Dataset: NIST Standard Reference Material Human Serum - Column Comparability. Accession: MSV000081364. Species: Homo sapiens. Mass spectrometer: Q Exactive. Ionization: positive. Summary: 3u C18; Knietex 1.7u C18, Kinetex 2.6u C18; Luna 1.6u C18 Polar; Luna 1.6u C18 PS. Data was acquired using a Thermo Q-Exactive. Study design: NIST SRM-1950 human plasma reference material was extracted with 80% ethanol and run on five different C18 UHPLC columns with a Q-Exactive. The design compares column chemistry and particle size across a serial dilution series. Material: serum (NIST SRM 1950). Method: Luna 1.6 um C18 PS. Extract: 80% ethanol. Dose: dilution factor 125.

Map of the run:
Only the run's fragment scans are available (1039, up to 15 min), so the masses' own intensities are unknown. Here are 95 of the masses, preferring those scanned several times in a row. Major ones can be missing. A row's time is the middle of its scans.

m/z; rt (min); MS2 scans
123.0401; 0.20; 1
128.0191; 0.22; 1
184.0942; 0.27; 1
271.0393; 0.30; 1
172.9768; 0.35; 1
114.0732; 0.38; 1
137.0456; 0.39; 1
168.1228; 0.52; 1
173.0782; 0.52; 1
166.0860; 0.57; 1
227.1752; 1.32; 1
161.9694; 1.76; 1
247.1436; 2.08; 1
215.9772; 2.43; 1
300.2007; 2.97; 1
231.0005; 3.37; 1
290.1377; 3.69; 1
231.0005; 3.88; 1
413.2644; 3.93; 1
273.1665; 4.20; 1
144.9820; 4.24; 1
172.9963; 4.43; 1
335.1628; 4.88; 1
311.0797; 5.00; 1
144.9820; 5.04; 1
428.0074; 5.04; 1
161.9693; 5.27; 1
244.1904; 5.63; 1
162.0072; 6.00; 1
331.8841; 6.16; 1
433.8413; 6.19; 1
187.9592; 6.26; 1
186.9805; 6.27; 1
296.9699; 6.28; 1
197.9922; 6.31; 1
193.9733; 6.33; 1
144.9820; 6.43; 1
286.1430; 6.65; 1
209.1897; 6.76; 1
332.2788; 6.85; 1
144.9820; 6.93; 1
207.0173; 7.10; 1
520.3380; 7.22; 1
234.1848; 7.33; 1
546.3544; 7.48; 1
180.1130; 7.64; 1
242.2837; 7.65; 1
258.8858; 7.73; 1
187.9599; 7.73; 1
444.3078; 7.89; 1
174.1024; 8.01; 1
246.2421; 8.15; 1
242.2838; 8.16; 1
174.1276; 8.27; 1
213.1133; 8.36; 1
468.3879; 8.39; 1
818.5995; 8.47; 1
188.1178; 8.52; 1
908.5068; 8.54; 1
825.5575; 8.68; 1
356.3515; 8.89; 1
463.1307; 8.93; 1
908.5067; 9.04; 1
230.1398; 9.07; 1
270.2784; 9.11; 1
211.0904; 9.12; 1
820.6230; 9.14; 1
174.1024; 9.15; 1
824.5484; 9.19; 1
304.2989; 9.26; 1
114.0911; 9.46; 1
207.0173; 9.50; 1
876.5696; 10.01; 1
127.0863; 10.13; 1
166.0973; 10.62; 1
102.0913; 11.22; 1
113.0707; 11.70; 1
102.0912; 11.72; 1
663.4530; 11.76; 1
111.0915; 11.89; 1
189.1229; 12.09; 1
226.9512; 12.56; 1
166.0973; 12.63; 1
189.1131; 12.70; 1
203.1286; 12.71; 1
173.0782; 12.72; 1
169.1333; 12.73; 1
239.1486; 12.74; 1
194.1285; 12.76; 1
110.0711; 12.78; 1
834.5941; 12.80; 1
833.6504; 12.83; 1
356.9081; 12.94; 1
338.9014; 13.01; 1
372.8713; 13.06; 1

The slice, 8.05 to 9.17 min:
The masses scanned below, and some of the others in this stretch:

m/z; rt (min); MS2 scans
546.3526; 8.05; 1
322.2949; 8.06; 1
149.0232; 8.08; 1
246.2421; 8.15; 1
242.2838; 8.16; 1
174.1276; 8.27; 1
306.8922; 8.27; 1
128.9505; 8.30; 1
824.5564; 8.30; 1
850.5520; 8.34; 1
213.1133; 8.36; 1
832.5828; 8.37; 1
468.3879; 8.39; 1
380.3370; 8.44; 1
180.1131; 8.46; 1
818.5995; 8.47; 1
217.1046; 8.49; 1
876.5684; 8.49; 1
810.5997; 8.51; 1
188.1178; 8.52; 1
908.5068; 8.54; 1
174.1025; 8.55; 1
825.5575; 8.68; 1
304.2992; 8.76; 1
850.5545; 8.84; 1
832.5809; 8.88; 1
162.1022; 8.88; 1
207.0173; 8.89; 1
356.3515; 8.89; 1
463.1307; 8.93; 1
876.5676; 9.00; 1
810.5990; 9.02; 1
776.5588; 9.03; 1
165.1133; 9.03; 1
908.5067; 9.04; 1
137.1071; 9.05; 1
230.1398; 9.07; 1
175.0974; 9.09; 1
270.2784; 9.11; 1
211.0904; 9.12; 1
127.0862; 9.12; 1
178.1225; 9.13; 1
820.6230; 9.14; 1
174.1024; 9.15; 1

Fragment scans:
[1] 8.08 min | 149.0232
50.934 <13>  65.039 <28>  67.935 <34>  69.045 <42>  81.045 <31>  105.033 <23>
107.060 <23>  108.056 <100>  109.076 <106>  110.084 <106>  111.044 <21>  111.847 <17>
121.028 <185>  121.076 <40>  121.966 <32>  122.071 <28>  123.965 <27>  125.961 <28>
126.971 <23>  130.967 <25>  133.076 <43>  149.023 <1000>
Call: The ion is C8H5O3+. This scan alone may not settle the call.

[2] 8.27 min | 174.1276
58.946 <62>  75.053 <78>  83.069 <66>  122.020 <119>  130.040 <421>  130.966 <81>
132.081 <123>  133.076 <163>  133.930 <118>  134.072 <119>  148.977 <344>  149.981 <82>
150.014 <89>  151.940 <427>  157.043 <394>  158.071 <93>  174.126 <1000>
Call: Ion formula probably C12H16N+. May be an in-source fragment.

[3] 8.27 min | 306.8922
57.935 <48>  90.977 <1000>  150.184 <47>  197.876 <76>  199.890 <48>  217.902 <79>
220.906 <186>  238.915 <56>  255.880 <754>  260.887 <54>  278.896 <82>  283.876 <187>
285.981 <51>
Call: Reads as inorganic or metal-containing ion.

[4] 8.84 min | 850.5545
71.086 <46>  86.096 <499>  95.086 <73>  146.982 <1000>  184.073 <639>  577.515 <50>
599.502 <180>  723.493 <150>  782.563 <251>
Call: Formula: undetermined. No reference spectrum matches.

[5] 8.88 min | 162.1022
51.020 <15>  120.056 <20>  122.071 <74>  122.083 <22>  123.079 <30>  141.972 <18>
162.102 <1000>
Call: Ion C9H12N3+, likely [M+H]+ of C9H11N3; structure open.
Peak formulas, by exact mass: m/z 120.056 C6H6N3+; m/z 122.071 C6H8N3+; m/z 122.083 C7H10N2+•; m/z 123.079 C6H9N3+•; m/z 162.102 C9H12N3+ precursor

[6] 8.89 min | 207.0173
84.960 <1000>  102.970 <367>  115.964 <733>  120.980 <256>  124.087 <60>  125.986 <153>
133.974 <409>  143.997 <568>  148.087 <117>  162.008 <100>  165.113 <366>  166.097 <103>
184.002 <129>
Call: Reads as inorganic or metal-containing ion.

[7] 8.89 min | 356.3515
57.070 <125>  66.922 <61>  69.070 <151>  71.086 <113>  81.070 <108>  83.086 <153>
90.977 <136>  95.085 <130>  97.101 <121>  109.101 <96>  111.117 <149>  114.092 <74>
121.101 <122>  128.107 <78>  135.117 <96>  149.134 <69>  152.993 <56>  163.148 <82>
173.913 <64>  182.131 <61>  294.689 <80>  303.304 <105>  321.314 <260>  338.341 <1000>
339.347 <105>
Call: The ion is C22H46NO2+.
Peak formulas, by exact mass: m/z 57.070 C4H9+; m/z 69.070 C5H9+; m/z 71.086 C5H11+; m/z 81.070 C6H9+; m/z 83.086 C6H11+; m/z 95.085 C7H11+; m/z 97.101 C7H13+; m/z 109.101 C8H13+; m/z 111.117 C8H15+; m/z 121.101 C9H13+; m/z 135.117 C10H15+; m/z 163.148 C12H19+; m/z 303.304 C22H39+; m/z 321.314 C22H41O+; m/z 338.341 C22H44NO+

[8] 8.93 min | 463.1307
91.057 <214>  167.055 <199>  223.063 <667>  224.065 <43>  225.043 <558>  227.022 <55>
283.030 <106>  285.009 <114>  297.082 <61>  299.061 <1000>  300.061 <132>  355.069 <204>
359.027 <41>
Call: Reads as siloxane background ion.

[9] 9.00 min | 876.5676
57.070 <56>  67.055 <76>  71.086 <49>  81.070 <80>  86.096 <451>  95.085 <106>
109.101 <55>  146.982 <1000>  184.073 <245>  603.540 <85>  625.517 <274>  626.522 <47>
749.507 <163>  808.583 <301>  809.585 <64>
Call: Formula: undetermined. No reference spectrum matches.

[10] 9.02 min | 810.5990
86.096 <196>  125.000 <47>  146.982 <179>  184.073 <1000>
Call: Ion C46H85NO8P+, likely [M+H]+ of C46H84NO8P; structure open. Likely class: Glycerophospholipids.
Peak formulas, by exact mass: m/z 86.096 C5H12N+; m/z 125.000 C2H6O4P+; m/z 184.073 C5H15NO4P+

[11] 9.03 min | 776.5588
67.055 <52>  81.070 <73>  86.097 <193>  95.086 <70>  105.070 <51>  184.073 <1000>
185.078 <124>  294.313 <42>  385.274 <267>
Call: The ion is C45H79NO7P+. Likely class: Glycerophospholipids.
Peak formulas, by exact mass: m/z 67.055 C5H7+; m/z 81.070 C6H9+; m/z 86.097 C5H12N+; m/z 95.086 C7H11+; m/z 105.070 C8H9+; m/z 184.073 C5H15NO4P+; m/z 385.274 C25H37O3+

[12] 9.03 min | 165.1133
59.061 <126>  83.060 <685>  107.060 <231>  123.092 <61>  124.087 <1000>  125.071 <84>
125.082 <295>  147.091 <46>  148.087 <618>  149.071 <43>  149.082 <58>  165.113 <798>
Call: The ion is C8H13N4+.
Peak formulas, by exact mass: m/z 59.061 C2H7N2+; m/z 83.060 C4H7N2+; m/z 107.060 C6H7N2+; m/z 123.092 C7H11N2+; m/z 124.087 C6H10N3+; m/z 125.082 C5H9N4+; m/z 148.087 C8H10N3+; m/z 149.082 C7H9N4+; m/z 165.113 C8H13N4+ precursor

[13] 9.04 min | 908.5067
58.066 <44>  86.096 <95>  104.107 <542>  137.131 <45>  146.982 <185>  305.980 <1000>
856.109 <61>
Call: Formula: undetermined. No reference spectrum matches.

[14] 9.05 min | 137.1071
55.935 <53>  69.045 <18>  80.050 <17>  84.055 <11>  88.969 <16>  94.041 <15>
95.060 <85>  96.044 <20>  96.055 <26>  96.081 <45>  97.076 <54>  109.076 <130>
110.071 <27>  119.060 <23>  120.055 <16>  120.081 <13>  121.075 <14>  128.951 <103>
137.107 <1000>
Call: Ion formula probably C8H13N2+.
Peak formulas, by exact mass: m/z 69.045 C3H5N2+; m/z 80.050 C5H6N+; m/z 95.060 C5H7N2+; m/z 96.081 C6H10N+; m/z 97.076 C5H9N2+; m/z 109.076 C6H9N2+; m/z 120.081 C8H10N+; m/z 121.075 C7H9N2+; m/z 137.107 C8H13N2+ precursor

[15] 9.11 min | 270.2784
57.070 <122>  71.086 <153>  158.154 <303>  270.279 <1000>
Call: Ion C17H36NO+, likely [M+H]+ of C17H35NO; structure open.
Possible structures for C17H35NO [M+H]+ (probability): N,N-bis(2-ethylhexyl)formamide, CCCCC(CC)CN(C=O)CC(CC)CCCC: 28%; N,N-dioctylformamide, CCCCCCCCN(C=O)CCCCCCCC: 6%; N-octylnonanamide, CCCCCCCCNC(=O)CCCCCCCC: 4%; none of these: 62%
Peak formulas, by exact mass: m/z 57.070 C4H9+; m/z 71.086 C5H11+; m/z 158.154 C9H20NO+; m/z 270.279 C17H36NO+ precursor

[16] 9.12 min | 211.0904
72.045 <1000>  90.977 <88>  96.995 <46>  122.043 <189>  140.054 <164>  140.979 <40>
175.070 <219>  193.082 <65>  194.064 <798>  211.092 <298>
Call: Neutral losses: NH3 to 194.064, 2 H2O to 175.070. Formula candidates: C10H15N2OS+ 0.47. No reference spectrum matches.

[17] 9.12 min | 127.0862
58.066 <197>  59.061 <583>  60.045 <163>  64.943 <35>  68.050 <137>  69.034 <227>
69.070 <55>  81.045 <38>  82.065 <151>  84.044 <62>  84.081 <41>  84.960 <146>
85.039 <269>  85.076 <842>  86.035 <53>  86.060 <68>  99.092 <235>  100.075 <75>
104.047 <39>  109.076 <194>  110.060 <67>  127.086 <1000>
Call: The ion is C6H11N2O+.
Peak formulas, by exact mass: m/z 58.066 C3H8N+; m/z 59.061 C2H7N2+; m/z 60.045 C2H6NO+; m/z 68.050 C4H6N+; m/z 69.034 C4H5O+; m/z 69.070 C5H9+; m/z 81.045 C4H5N2+; m/z 82.065 C5H8N+; m/z 84.044 C4H6NO+; m/z 84.081 C5H10N+; m/z 85.039 C3H5N2O+; m/z 85.076 C4H9N2+; m/z 86.060 C4H8NO+; m/z 99.092 C5H11N2+; m/z 100.075 C5H10NO+; m/z 109.076 C6H9N2+; m/z 110.060 C6H8NO+; m/z 127.086 C6H11N2O+ precursor

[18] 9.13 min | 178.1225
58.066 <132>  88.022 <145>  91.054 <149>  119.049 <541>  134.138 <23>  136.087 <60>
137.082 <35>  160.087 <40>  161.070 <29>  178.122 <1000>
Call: The ion is C11H16NO+.
Possible structures for C11H16NO [M]+ (probability): trimethyl(phenacyl)azanium, C[N+](C)(C)CC(=O)c1ccccc1: 40%; (2-formylphenyl)methyl-trimethylazanium, C[N+](C)(C)Cc1ccccc1C=O: 14%; (3-formylphenyl)methyl-trimethylazanium, C[N+](C)(C)Cc1cccc(C=O)c1: 10%; (4-formylphenyl)methyl-trimethylazanium, C[N+](C)(C)Cc1ccc(C=O)cc1: 3%; none of these: 33%
Peak formulas, by exact mass: m/z 58.066 C3H8N+; m/z 91.054 C7H7+; m/z 119.049 C8H7O+; m/z 136.087 C9H12O+•; m/z 178.122 C11H16NO+ precursor

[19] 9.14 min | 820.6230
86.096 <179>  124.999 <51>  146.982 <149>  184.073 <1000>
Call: Ion C48H87NO7P+, likely [M+H]+ of C48H86NO7P; structure open. Likely class: Glycerophospholipids.
Peak formulas, by exact mass: m/z 86.096 C5H12N+; m/z 124.999 C2H6O4P+; m/z 184.073 C5H15NO4P+

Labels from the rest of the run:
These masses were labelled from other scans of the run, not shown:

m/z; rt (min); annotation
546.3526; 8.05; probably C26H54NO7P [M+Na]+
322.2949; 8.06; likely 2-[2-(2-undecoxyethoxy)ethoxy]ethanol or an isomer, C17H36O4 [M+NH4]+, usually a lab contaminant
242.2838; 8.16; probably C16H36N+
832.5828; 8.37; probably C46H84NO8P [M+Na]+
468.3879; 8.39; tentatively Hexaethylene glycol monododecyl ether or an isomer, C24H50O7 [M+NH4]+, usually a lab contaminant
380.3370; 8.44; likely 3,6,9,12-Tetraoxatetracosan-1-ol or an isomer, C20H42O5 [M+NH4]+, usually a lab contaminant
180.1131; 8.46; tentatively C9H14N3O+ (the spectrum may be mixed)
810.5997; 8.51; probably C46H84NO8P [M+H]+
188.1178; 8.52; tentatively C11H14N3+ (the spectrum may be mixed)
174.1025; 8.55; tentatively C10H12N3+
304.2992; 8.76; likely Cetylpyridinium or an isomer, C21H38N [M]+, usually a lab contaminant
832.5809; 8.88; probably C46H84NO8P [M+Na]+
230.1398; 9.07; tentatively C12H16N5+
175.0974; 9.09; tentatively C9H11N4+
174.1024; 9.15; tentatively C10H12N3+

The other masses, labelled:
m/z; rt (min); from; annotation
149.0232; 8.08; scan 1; probably C8H5O3+
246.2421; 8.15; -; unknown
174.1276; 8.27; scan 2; tentatively C12H16N+
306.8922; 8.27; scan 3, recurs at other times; probably an inorganic or metal-containing ion (perhaps background, or a peak's tail)
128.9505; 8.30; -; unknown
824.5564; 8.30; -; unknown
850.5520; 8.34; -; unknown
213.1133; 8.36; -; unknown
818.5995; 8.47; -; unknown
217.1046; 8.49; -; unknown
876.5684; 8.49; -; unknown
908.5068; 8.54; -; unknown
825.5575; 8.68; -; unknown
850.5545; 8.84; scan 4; unknown
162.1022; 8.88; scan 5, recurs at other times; probably C9H11N3 [M+H]+ (perhaps background, or a peak's tail)
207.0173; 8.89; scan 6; probably an inorganic or metal-containing ion
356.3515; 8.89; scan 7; C22H46NO2+
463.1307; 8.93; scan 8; probably a siloxane background ion
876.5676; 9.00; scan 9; unknown
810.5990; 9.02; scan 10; probably C46H84NO8P [M+H]+
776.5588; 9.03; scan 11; C45H79NO7P+
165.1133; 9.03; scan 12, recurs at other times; C8H13N4+ (perhaps background, or a peak's tail)
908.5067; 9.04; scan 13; unknown
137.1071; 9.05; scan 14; tentatively C8H13N2+
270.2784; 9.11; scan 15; probably C17H35NO [M+H]+
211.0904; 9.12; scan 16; unknown
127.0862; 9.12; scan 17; C6H11N2O+
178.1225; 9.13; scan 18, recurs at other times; C11H16NO+ (perhaps background, or a peak's tail)
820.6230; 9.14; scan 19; probably C48H86NO7P [M+H]+